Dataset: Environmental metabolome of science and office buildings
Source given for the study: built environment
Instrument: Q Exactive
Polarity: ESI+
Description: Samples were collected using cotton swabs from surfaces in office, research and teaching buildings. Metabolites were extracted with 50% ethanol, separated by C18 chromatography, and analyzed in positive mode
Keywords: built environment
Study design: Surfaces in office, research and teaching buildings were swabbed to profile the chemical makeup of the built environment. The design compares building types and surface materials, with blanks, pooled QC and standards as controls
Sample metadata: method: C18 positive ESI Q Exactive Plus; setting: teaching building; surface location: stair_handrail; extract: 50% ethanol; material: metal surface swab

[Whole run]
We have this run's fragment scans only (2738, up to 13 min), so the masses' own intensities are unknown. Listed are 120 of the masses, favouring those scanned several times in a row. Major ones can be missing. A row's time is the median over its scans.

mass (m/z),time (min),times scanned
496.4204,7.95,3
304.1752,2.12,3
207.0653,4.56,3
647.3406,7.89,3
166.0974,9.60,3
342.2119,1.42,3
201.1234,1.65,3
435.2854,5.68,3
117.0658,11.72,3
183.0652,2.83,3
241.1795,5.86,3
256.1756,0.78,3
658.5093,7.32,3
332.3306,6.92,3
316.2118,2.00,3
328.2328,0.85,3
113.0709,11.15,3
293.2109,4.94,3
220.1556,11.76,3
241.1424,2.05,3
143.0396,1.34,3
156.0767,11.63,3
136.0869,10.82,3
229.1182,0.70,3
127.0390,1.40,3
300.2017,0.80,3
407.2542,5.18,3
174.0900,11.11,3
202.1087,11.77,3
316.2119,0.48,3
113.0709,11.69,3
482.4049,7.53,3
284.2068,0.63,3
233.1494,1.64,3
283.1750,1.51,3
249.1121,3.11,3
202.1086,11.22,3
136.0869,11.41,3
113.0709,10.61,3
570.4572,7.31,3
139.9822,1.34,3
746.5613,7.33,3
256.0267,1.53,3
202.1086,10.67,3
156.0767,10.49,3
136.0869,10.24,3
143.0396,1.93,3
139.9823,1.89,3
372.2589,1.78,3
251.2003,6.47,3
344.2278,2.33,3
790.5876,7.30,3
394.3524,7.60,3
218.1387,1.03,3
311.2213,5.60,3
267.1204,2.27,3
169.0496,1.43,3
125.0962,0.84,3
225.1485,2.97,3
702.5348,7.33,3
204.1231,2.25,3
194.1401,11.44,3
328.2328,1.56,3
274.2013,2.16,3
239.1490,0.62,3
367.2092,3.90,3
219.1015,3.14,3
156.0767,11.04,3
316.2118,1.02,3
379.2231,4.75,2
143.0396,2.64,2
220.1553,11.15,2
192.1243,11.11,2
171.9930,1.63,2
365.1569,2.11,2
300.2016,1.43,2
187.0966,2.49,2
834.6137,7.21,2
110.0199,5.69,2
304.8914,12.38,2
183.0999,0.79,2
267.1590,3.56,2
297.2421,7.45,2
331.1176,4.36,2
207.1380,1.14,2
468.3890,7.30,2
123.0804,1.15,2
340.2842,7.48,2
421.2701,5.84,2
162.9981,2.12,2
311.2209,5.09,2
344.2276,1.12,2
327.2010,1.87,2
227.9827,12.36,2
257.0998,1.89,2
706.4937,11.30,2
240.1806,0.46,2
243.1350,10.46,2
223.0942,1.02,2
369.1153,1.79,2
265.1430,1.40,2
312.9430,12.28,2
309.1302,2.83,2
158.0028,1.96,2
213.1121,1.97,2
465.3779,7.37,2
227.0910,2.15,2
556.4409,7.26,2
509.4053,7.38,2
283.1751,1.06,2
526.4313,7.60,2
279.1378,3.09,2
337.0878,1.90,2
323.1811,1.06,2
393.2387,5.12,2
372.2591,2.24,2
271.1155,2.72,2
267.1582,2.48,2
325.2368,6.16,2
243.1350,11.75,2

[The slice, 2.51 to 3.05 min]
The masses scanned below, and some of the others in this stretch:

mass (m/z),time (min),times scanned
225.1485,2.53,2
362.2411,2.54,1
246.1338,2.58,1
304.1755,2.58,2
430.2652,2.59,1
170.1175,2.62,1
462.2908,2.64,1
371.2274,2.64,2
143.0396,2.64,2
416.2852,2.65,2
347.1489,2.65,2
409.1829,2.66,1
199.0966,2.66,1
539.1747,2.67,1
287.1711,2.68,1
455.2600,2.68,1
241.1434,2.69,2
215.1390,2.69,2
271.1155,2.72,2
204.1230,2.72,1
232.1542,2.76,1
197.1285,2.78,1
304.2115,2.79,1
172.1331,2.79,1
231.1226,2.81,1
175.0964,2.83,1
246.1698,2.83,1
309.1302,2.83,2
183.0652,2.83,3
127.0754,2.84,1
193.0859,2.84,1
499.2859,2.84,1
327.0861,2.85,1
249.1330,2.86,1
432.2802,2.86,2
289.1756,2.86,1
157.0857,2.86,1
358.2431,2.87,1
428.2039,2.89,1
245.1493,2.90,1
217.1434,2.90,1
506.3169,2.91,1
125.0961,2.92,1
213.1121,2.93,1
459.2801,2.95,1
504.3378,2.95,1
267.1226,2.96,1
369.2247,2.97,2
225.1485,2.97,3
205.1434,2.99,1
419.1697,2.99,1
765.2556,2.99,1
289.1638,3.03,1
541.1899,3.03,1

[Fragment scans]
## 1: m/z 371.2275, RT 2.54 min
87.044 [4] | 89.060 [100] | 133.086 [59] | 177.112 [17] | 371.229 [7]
C16H34O9, seen as [M+H]+; assigned to Octaethylene glycol, OCCOCCOCCOCCOCCOCCOCCOCCO. (p = 0.92). Class: Organooxygen compounds.
Possible structures for C16H34O9 [M+H]+ (probability):
- Octaethylene glycol, OCCOCCOCCOCCOCCOCCOCCOCCO 0.92
- other 0.08
Fragment ions:
- 371.229: C16H35O9+ (precursor)
- 177.112: C8H17O4+ (C8H18O5 lost)
- 133.086: C6H13O3+
- 89.060: C4H9O2+
- 87.044: C4H7O2+

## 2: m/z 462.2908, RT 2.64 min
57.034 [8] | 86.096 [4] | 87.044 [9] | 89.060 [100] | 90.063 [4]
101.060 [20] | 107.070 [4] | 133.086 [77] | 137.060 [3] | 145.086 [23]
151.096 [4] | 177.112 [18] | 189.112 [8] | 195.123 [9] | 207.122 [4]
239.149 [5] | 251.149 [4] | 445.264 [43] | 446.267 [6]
Ion C19H44NO11+, likely [M+NH4]+ of C19H40O11; structure open. (p = 0.95).
Possible structures for C19H40O11 [M+NH4]+ (probability):
- OCCOCCOCCOCCOCCOCCOCCOCCOCC(O)CO (in silico) 0.08
- OCCOCCOCCOCCOCCOCCOCCOCCOCCOCO 0.03
- other 0.89
Fragment ions:
- 445.264: C19H41O11+ (NH3 lost)
- 251.149: C11H23O6+
- 239.149: C10H23O6+
- 195.123: C8H19O5+
- 189.112: C9H17O4+
- 177.112: C8H17O4+
- 145.086: C7H13O3+
- 133.086: C6H13O3+
- 107.070: C4H11O3+
- 101.060: C5H9O2+
- 89.060: C4H9O2+
- 87.044: C4H7O2+
- 57.034: C3H5O+

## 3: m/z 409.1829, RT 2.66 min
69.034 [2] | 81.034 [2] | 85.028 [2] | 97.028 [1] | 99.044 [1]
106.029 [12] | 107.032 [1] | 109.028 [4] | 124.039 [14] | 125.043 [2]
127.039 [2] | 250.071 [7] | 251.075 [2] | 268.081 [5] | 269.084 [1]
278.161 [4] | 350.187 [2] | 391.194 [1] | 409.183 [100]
Comes out with scan 1, and together they fit one molecule, C16H34O9, as [M+H]+ there and [M+K]+ here. So this ion is probably C16H34KO9+.

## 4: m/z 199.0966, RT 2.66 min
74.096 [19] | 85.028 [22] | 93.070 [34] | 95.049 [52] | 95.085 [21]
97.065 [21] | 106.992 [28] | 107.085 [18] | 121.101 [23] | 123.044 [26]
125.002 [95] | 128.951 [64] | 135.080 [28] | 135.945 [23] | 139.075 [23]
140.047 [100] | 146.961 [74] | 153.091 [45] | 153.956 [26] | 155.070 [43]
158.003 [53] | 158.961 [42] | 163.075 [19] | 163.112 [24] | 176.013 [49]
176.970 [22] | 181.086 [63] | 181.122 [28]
Ion C10H15O4+, likely [M+H]+ of C10H14O4; structure open. (p = 0.80).
Possible structures for C10H14O4 [M+H]+ (probability):
- 1-(2-methyl-5-oxooxolan-2-yl)pentane-1,4-dione, CC(=O)CCC(=O)C1(C)CCC(=O)O1 0.31
- Stagonolide d, CC1OC(=O)CCC(O)C=CC2OC12 0.04
- other 0.65
Fragment ions:
- 181.086: C10H13O3+ (H2O lost)
- 163.075: C10H11O2+ (2 H2O lost)
- 155.070: C8H11O3+ (C2H4O lost)
- 153.091: C9H13O2+ (CH2O2 lost)
- 140.047: C7H8O3+•
- 139.075: C8H11O2+ (C2H4O2 lost)
- 135.080: C9H11O+ (CH2O2 + H2O lost)
- 123.044: C7H7O2+ (C3H8O2 lost)
- 121.101: C9H13+ (CH2O4 lost)
- 107.085: C8H11+ (C2H4O4 lost)
- 97.065: C6H9O+ (C4H6O3 lost)
- 95.085: C7H11+ (C3H4O4 lost)
- 95.049: C6H7O+ (C4H8O3 lost)
- 93.070: C7H9+ (C3H6O4 lost)
- 85.028: C4H5O2+ (C6H10O2 lost)

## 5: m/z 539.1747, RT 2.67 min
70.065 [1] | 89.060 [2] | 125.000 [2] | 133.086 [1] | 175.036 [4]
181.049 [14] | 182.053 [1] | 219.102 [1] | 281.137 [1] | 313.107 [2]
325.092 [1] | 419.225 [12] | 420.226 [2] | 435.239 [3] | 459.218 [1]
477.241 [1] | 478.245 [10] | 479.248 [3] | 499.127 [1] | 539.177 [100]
Low-mass fragments fit 133.086 C6H13O3+, 89.060 C4H9O2+, 70.065 C4H8N+. Possible markers: 89.060 (polyethylene glycol unit).

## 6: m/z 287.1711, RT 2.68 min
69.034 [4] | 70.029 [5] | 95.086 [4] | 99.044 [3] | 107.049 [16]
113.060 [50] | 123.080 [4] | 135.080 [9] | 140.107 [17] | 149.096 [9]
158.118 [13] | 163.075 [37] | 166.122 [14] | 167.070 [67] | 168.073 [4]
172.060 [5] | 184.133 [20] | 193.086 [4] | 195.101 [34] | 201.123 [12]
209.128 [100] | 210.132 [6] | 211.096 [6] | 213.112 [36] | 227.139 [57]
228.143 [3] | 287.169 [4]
Low-mass fragments fit 166.122 C10H16NO+, 158.118 C8H16NO2+, 149.096 C10H13O+, 140.107 C8H14NO+, 135.080 C9H11O+, 113.060 C6H9O2+, 107.049 C7H7O+, 70.029 C3H4NO+. Ranked ion formulas (unconfirmed): C12H23N4O4+ 0.48.

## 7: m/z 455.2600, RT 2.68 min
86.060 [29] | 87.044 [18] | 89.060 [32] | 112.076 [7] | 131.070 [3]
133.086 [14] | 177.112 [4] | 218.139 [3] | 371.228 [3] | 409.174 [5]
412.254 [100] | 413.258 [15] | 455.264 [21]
Neutral losses: HNCO to 412.254. Low-mass fragments fit 133.086 C6H13O3+, 112.076 C6H10NO+, 89.060 C4H9O2+, 87.044 C4H7O2+, 86.060 C4H8NO+. Possible markers: 89.060 (polyethylene glycol unit). Ranked ion formulas (unconfirmed): C19H39N2O10+ 0.19.

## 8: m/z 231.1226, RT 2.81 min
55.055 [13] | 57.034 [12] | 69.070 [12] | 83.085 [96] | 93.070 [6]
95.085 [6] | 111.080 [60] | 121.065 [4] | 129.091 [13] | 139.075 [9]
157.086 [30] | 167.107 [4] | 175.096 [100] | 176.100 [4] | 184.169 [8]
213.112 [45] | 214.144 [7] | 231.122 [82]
The ion is C11H19O5+. (p = 1.00).
Fragment ions:
- 231.122: C11H19O5+ (precursor)
- 213.112: C11H17O4+ (H2O lost)
- 175.096: C8H15O4+ (C3H4O lost)
- 157.086: C8H13O3+ (C3H6O2 lost)
- 139.075: C8H11O2+ (C3H8O3 lost)
- 129.091: C7H13O2+ (C4H6O3 lost)
- 121.065: C8H9O+
- 111.080: C7H11O+ (C4H8O4 lost)
- 95.085: C7H11+ (C4H8O5 lost)
- 93.070: C7H9+ (C4H10O5 lost)
- 83.085: C6H11+ (C5H8O5 lost)
- 69.070: C5H9+ (C6H10O5 lost)
- 57.034: C3H5O+ (C8H14O4 lost)
- 55.055: C4H7+ (C7H12O5 lost)

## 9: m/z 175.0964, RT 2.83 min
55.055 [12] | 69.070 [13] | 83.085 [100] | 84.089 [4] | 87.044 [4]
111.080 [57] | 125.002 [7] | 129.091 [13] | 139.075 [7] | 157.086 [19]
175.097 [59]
The ion is C8H15O4+. (p = 1.00).
Fragment ions:
- 175.097: C8H15O4+ (precursor)
- 157.086: C8H13O3+ (H2O lost)
- 139.075: C8H11O2+ (2 H2O lost)
- 129.091: C7H13O2+ (CH2O2 lost)
- 111.080: C7H11O+ (CH2O2 + H2O lost)
- 87.044: C4H7O2+ (C4H8O2 lost)
- 83.085: C6H11+ (C2H4O4 lost)
- 69.070: C5H9+ (C3H6O4 lost)
- 55.055: C4H7+ (C4H8O4 lost)

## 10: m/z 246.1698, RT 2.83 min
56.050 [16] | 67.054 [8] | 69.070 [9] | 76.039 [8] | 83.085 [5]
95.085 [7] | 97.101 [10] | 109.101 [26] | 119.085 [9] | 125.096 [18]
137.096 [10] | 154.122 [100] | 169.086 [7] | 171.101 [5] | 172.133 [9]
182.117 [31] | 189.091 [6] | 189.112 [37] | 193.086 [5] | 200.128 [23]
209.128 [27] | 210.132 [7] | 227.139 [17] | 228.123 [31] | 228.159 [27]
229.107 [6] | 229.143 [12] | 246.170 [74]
The ion is C12H24NO4+. (p = 0.99).
Fragment ions:
- 246.170: C12H24NO4+ (precursor)
- 229.143: C12H21O4+ (NH3 lost)
- 228.159: C12H22NO3+ (H2O lost)
- 200.128: C10H18NO3+ (C2H6O lost)
- 189.112: C9H17O4+ (C3H7N lost)
- 182.117: C10H16NO2+
- 172.133: C9H18NO2+ (C3H6O2 lost)
- 171.101: C9H15O3+ (C3H9NO lost)
- 169.086: C9H13O3+
- 154.122: C9H16NO+ (C3H8O3 lost)
- 137.096: C9H13O+
- 125.096: C8H13O+ (C4H11NO3 lost)
- 119.085: C9H11+
- 109.101: C8H13+ (C4H11NO4 lost)
- 97.101: C7H13+ (C5H11NO4 lost)
- 95.085: C7H11+ (C5H13NO4 lost)
- 83.085: C6H11+ (C6H13NO4 lost)
- 76.039: C2H6NO2+ (C10H18O2 lost)
- 69.070: C5H9+ (C7H15NO4 lost)
- 67.054: C5H7+ (C7H17NO4 lost)
- 56.050: C3H6N+ (C9H18O4 lost)

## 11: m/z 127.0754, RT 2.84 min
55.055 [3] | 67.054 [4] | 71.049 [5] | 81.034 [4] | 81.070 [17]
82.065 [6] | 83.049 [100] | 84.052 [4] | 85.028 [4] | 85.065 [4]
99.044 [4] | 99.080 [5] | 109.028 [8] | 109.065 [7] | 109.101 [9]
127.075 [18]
The ion is C7H11O2+. (p = 1.00).
Possible structures for C7H10O2 [M+H]+ (probability):
- 5-methyl-3-oxohex-4-enal, CC(C)=CC(=O)CC=O 0.08
- ethenyl 3-methylbut-2-enoate, C=COC(=O)C=C(C)C 0.08
- other 0.84
Fragment ions:
- 127.075: C7H11O2+ (precursor)
- 109.065: C7H9O+ (H2O lost)
- 99.080: C6H11O+ (CO lost)
- 85.065: C5H9O+ (C2H2O lost)
- 83.049: C5H7O+ (C2H4O lost)
- 81.070: C6H9+ (CH2O2 lost)
- 71.049: C4H7O+ (C3H4O lost)

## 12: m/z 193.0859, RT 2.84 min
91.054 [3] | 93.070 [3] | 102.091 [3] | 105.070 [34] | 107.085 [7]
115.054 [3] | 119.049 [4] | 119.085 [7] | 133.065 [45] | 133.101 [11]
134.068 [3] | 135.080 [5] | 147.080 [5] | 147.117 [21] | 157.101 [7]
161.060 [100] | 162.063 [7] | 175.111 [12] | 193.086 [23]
The ion is C11H13O3+. (p = 1.00).
Fragment ions:
- 193.086: C11H13O3+ (precursor)
- 161.060: C10H9O2+ (CH4O lost)
- 147.080: C10H11O+ (CH2O2 lost)
- 135.080: C9H11O+ (C2H2O2 lost)
- 133.065: C9H9O+ (C2H4O2 lost)
- 119.085: C9H11+ (C2H2O3 lost)
- 119.049: C8H7O+ (C3H6O2 lost)
- 107.085: C8H11+ (C3H2O3 lost)
- 105.070: C8H9+ (C3H4O3 lost)

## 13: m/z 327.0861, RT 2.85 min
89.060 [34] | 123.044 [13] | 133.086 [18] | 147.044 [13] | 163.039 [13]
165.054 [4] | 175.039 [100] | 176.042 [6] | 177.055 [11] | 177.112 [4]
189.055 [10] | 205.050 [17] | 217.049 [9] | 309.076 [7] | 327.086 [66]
The ion is C18H15O6+. (p = 1.00). Class: Flavonoids.
Fragment ions:
- 327.086: C18H15O6+ (precursor)
- 309.076: C18H13O5+ (H2O lost)
- 217.049: C12H9O4+ (C6H6O2 lost)
- 205.050: C11H9O4+ (C7H6O2 lost)
- 189.055: C11H9O3+ (C7H6O3 lost)
- 177.055: C10H9O3+ (C8H6O3 lost)
- 175.039: C10H7O3+ (C8H8O3 lost)
- 163.039: C9H7O3+ (C9H8O3 lost)
- 147.044: C9H7O2+ (C9H8O4 lost)
- 123.044: C7H7O2+

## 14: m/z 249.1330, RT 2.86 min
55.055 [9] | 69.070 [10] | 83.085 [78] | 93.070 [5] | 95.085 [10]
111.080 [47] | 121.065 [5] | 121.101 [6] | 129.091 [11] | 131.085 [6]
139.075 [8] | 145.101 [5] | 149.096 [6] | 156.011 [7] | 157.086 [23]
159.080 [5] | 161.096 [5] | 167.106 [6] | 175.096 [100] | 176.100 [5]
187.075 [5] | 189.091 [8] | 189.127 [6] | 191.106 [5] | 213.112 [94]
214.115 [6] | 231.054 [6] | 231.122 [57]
Tentatively the lipid MG 8:1;O2 (C11H20O6, [M+H]+). (p = 0.56).
Fragment ions:
- 231.122: C11H19O5+ (H2O lost)
- 213.112: C11H17O4+ (2 H2O lost)
- 175.096: C8H15O4+ (C3H6O2 lost)
- 167.106: C10H15O2+
- 159.080: C11H11O+
- 157.086: C8H13O3+ (C3H8O3 lost)
- 149.096: C10H13O+
- 139.075: C8H11O2+
- 131.085: C10H11+
- 129.091: C7H13O2+ (C4H8O4 lost)
- 121.101: C9H13+
- 121.065: C8H9O+
- 111.080: C7H11O+ (C4H10O5 lost)
- 95.085: C7H11+ (C4H10O6 lost)
- 93.070: C7H9+
- 83.085: C6H11+ (C5H10O6 lost)
- 69.070: C5H9+ (C6H12O6 lost)
- 55.055: C4H7+ (C7H14O6 lost)

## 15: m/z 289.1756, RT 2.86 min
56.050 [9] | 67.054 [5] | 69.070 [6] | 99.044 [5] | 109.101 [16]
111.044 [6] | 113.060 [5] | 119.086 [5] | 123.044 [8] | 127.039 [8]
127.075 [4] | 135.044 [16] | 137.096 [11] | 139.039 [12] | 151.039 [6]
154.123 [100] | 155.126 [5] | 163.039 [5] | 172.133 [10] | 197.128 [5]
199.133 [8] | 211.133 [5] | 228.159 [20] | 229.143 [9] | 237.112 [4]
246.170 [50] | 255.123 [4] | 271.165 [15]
Ion C13H25N2O5+, likely [M+H]+ of C13H24N2O5; structure open. (p = 0.88).
Fragment ions:
- 271.165: C13H23N2O4+ (H2O lost)
- 246.170: C12H24NO4+ (HNCO lost)
- 229.143: C12H21O4+ (CH4N2O lost)
- 228.159: C12H22NO3+ (CH3NO2 lost)
- 211.133: C12H19O3+ (CH6N2O2 lost)
- 199.133: C11H19O3+ (C2H6N2O2 lost)
- 197.128: C10H17N2O2+ (C3H8O3 lost)
- 172.133: C9H18NO2+ (C4H7NO3 lost)
- 154.123: C9H16NO+ (C4H9NO4 lost)
- 151.039: C8H7O3+
- 139.039: C7H7O3+
- 137.096: C9H13O+ (C4H12N2O4 lost)
- 135.044: C8H7O2+
- 127.075: C7H11O2+ (C6H14N2O3 lost)
- 127.039: C6H7O3+ (C7H18N2O2 lost)
- 123.044: C7H7O2+
- 119.086: C9H11+
- 113.060: C6H9O2+ (C7H16N2O3 lost)
- 111.044: C6H7O2+ (C7H18N2O3 lost)
- 109.101: C8H13+ (C5H12N2O5 lost)
- 99.044: C5H7O2+ (C8H18N2O3 lost)
- 69.070: C5H9+
- 67.054: C5H7+
- 56.050: C3H6N+

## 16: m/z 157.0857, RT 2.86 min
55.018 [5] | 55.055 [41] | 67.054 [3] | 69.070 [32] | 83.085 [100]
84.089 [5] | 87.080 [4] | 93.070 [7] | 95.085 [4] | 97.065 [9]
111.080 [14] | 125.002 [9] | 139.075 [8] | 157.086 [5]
The ion is C8H13O3+. (p = 1.00).
Fragment ions:
- 157.086: C8H13O3+ (precursor)
- 139.075: C8H11O2+ (H2O lost)
- 111.080: C7H11O+ (CH2O2 lost)
- 97.065: C6H9O+ (C2H4O2 lost)
- 93.070: C7H9+ (CH2O2 + H2O lost)
- 87.080: C5H11O+ (C3H2O2 lost)
- 83.085: C6H11+ (C2H2O3 lost)
- 69.070: C5H9+ (C3H4O3 lost)
- 55.055: C4H7+ (C4H6O3 lost)
- 55.018: C3H3O+ (C5H10O2 lost)

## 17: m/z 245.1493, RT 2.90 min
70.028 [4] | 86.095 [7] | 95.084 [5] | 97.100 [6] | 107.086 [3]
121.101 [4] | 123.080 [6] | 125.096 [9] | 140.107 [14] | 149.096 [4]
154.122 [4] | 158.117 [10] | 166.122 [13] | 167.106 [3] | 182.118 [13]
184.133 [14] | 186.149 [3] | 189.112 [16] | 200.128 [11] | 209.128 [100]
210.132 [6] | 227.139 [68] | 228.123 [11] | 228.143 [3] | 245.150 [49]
The ion is C11H21N2O4+. (p = 0.99).
Fragment ions:
- 245.150: C11H21N2O4+ (precursor)
- 228.123: C11H18NO4+ (NH3 lost)
- 227.139: C11H19N2O3+ (H2O lost)
- 209.128: C11H17N2O2+ (2 H2O lost)
- 200.128: C10H18NO3+ (CH3NO lost)
- 189.112: C9H17O4+ (C2H4N2 lost)
- 184.133: C10H18NO2+ (CH3NO2 lost)
- 182.118: C10H16NO2+ (CH5NO2 lost)
- 166.122: C10H16NO+ (CH5NO3 lost)
- 158.117: C8H16NO2+ (C3H5NO2 lost)
- 140.107: C8H14NO+ (C3H7NO3 lost)
- 125.096: C8H13O+ (C3H8N2O3 lost)
- 123.080: C8H11O+ (C3H10N2O3 lost)
- 121.101: C9H13+ (C2H8N2O4 lost)

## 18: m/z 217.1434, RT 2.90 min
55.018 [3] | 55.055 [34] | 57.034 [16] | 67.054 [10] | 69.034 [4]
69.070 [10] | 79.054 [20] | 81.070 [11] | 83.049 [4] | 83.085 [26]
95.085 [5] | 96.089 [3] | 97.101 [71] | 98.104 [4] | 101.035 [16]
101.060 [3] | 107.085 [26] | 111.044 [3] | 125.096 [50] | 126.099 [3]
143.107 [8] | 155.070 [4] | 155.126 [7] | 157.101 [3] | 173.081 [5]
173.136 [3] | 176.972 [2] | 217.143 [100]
Tentatively the lipid MG 8:0;O (C11H22O5, [M+H-H2O]+). (p = 0.77).
Fragment ions:
- 217.143: C11H21O4+ (precursor)
- 173.081: C8H13O4+ (C3H8 lost)
- 155.070: C8H11O3+
- 143.107: C8H15O2+ (C3H6O2 lost)
- 125.096: C8H13O+ (C3H8O3 lost)
- 107.085: C8H11+
- 101.060: C5H9O2+ (C6H12O2 lost)
- 97.101: C7H13+ (C4H8O4 lost)
- 95.085: C7H11+ (C4H10O4 lost)
- 83.085: C6H11+ (C5H10O4 lost)
- 83.049: C5H7O+ (C6H14O3 lost)
- 81.070: C6H9+ (C5H12O4 lost)
- 79.054: C6H7+
- 69.070: C5H9+ (C6H12O4 lost)
- 69.034: C4H5O+ (C7H16O3 lost)
- 67.054: C5H7+ (C6H14O4 lost)
- 57.034: C3H5O+ (C8H16O3 lost)
- 55.055: C4H7+ (C7H14O4 lost)
- 55.018: C3H3O+ (C8H18O3 lost)

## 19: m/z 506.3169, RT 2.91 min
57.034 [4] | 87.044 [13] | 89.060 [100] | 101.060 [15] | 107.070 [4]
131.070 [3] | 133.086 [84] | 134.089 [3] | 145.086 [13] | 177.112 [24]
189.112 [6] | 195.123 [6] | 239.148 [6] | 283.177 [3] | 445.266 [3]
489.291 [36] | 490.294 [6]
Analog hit: dodecaethylene glycol | OCCOCCOCCOCCOCCOCCOCCOCCOCCOCCOCCOCCO | [M+NH4]+ | delta -58.0419 | -C3H6O. Ion C21H48NO12+, neutral C21H44O12. The scaffold is a hypothesis.
Fragment ions:
- 489.291: C21H45O12+ (NH3 lost)
- 177.112: C8H17O4+
- 133.086: C6H13O3+
- 131.070: C6H11O3+
- 89.060: C4H9O2+
- 87.044: C4H7O2+

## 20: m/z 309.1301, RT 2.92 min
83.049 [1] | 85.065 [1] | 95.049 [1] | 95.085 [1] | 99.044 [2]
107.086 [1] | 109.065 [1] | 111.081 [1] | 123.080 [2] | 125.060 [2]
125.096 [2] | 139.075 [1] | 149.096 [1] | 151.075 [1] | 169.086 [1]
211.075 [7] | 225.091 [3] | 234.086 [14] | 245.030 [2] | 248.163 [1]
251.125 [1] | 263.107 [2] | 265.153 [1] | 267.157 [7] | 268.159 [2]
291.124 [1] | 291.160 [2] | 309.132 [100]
Best ion formula, uncertain: C14H22NaO6+. This scan alone may not settle the call. (p = 0.81).
Fragment ions:
- 309.132: C14H22NaO6+ (precursor)
- 251.125: C12H20NaO4+ (C2H2O2 lost)
- 234.086: C11H15NaO4+•
- 169.086: C9H13O3+ (C5H9NaO3 lost)
- 151.075: C9H11O2+ (C5H11NaO4 lost)
- 149.096: C10H13O+ (C4H9NaO5 lost)
- 139.075: C8H11O2+ (C6H11NaO4 lost)
- 125.096: C8H13O+ (C6H9NaO5 lost)
- 125.060: C7H9O2+ (C7H13NaO4 lost)
- 123.080: C8H11O+ (C6H11NaO5 lost)
- 111.081: C7H11O+ (C7H11NaO5 lost)
- 109.065: C7H9O+
- 107.086: C8H11+
- 99.044: C5H7O2+
- 95.085: C7H11+
- 95.049: C6H7O+
- 85.065: C5H9O+
- 83.049: C5H7O+

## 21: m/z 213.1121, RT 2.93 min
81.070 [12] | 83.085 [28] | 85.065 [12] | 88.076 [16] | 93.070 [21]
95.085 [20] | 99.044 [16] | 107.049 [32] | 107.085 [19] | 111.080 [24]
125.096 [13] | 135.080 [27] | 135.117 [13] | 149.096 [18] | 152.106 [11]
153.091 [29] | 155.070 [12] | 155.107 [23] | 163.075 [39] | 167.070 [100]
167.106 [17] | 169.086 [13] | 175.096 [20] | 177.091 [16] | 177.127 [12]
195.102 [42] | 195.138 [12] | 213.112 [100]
Elutes with scan 14, and the two masses fit one molecule, C11H20O6, as [M+H]+ there and [M+H-2H2O]+ here. So this ion is probably C11H17O4+.
Fragment ions:
- 213.112: C11H17O4+ (precursor)
- 195.102: C11H15O3+ (H2O lost)
- 177.091: C11H13O2+ (2 H2O lost)
- 175.096: C8H15O4+ (C3H2 lost)
- 169.086: C9H13O3+ (C2H4O lost)
- 167.106: C10H15O2+ (CH2O2 lost)
- 167.070: C9H11O3+ (C2H6O lost)
- 163.075: C10H11O2+
- 155.107: C9H15O2+ (C2H2O2 lost)
- 155.070: C8H11O3+ (C3H6O lost)
- 153.091: C9H13O2+ (C2H4O2 lost)
- 149.096: C10H13O+ (CH2O2 + H2O lost)
- 135.117: C10H15+ (CH2O4 lost)
- 135.080: C9H11O+ (C2H6O3 lost)
- 125.096: C8H13O+ (C3H4O3 lost)
- 111.080: C7H11O+ (C4H6O3 lost)
- 107.085: C8H11+ (C3H6O4 lost)
- 107.049: C7H7O+ (C4H10O3 lost)
- 99.044: C5H7O2+ (C6H10O2 lost)
- 95.085: C7H11+ (C4H6O4 lost)
- 93.070: C7H9+ (C4H8O4 lost)
- 85.065: C5H9O+ (C6H8O3 lost)
- 83.085: C6H11+ (C5H6O4 lost)
- 81.070: C6H9+ (C5H8O4 lost)

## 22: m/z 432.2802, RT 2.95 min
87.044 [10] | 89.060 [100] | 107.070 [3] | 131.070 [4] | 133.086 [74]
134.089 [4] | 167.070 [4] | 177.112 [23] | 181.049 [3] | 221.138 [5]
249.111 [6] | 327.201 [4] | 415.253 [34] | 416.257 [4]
[M+NH4]+ of C18H38O10, probably Nonaethylene glycol, OCCOCCOCCOCCOCCOCCOCCOCCOCCO. (p = 0.86).
Possible structures for C18H38O10 [M+NH4]+ (probability):
- Nonaethylene glycol, OCCOCCOCCOCCOCCOCCOCCOCCOCCO 0.86
- other 0.14
Fragment ions:
- 415.253: C18H39O10+ (NH3 lost)
- 221.138: C10H21O5+
- 177.112: C8H17O4+
- 133.086: C6H13O3+
- 89.060: C4H9O2+
- 87.044: C4H7O2+

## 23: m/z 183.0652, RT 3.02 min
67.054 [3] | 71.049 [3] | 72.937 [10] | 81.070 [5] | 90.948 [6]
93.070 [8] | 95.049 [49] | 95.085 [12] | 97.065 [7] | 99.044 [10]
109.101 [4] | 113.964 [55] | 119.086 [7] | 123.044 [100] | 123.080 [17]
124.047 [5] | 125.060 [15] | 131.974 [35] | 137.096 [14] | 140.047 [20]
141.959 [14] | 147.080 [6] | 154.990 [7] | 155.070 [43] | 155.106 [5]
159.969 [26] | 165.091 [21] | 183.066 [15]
[M+H]+ of C9H10O4; a weak lead is Syringaldehyde, COc1cc(C=O)cc(OC)c1O or something close to it. (p = 0.55).
Possible structures for C9H10O4 [M+H]+ (probability):
- Syringaldehyde, COc1cc(C=O)cc(OC)c1O 0.19
- other 0.81
Fragment ions:
- 183.066: C9H11O4+ (precursor)
- 155.070: C8H11O3+ (CO lost)
- 140.047: C7H8O3+•
- 125.060: C7H9O2+ (C2H2O2 lost)
- 123.044: C7H7O2+ (C2H4O2 lost)
- 99.044: C5H7O2+ (C4H4O2 lost)
- 97.065: C6H9O+ (C3H2O3 lost)
- 95.085: C7H11+ (C2O4 lost)
- 95.049: C6H7O+ (C3H4O3 lost)
- 93.070: C7H9+ (C2H2O4 lost)
- 81.070: C6H9+ (C3H2O4 lost)

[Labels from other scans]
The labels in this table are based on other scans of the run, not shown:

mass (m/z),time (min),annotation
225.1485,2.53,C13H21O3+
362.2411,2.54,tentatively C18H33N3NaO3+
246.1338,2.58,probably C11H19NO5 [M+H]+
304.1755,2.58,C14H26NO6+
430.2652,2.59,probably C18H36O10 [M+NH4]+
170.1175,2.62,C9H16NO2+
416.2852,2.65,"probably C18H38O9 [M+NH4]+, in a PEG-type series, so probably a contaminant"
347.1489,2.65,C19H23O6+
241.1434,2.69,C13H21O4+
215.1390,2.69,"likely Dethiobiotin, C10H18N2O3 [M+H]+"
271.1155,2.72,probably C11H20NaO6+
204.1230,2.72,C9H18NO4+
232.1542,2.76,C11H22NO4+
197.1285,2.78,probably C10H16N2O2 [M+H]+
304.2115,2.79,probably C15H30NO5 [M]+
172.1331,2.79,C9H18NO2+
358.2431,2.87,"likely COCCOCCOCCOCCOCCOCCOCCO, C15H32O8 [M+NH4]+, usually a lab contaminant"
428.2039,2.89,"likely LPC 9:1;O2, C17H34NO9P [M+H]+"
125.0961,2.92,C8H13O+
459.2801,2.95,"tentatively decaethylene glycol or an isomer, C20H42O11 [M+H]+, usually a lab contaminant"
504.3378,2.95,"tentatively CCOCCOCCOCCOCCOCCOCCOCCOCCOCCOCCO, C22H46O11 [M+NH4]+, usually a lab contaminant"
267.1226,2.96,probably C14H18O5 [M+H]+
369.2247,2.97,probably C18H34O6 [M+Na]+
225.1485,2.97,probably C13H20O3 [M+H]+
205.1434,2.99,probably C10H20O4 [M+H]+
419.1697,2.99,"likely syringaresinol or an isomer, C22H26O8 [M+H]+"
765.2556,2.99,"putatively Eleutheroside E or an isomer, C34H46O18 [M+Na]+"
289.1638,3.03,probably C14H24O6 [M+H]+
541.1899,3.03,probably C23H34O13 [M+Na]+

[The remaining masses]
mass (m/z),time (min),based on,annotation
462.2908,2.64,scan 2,probably C19H40O11 [M+NH4]+
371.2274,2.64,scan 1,"Octaethylene glycol, C16H34O9 [M+H]+, usually a lab contaminant"
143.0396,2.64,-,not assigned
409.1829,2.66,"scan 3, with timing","probably [M+K]+ of the molecule that gives 371.2274 (Octaethylene glycol), usually a lab contaminant"
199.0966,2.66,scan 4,probably C10H14O4 [M+H]+
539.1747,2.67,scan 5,not assigned
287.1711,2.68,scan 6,not assigned
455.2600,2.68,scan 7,not assigned
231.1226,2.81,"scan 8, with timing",probably [M+H-H2O]+ of the molecule that gives 249.1330 (tentatively MG 8:1;O2)
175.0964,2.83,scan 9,C8H15O4+
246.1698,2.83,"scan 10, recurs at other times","C12H24NO4+ (perhaps background, or a peak's tail)"
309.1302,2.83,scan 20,tentatively C14H22NaO6+
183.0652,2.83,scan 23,"tentatively Syringaldehyde or an isomer, C9H10O4 [M+H]+"
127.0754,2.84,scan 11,C7H11O2+
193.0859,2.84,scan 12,C11H13O3+
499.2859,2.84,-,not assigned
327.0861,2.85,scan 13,C18H15O6+
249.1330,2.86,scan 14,"tentatively MG 8:1;O2, C11H20O6 [M+H]+"
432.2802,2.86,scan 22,"likely Nonaethylene glycol, C18H38O10 [M+NH4]+, usually a lab contaminant"
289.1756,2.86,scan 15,probably C13H24N2O5 [M+H]+
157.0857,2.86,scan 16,C8H13O3+
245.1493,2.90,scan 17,C11H21N2O4+
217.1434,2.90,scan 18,"tentatively MG 8:0;O, C11H22O5 [M+H-H2O]+"
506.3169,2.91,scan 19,probably C21H44O12 [M+NH4]+
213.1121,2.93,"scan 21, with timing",probably [M+H-2H2O]+ of the molecule that gives 249.1330 (tentatively MG 8:1;O2)

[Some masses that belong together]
- At 2.64 min, 2 masses probably come from one molecule, Octaethylene glycol (C16H34O9), usually a lab contaminant: 371.2274 [M+H]+ and 409.1829 [M+K]+.
- At 2.86 min, 3 masses probably come from one molecule, tentatively MG 8:1;O2 (C11H20O6): 249.1330 [M+H]+, 231.1226 [M+H-H2O]+ and 213.1121 [M+H-2H2O]+.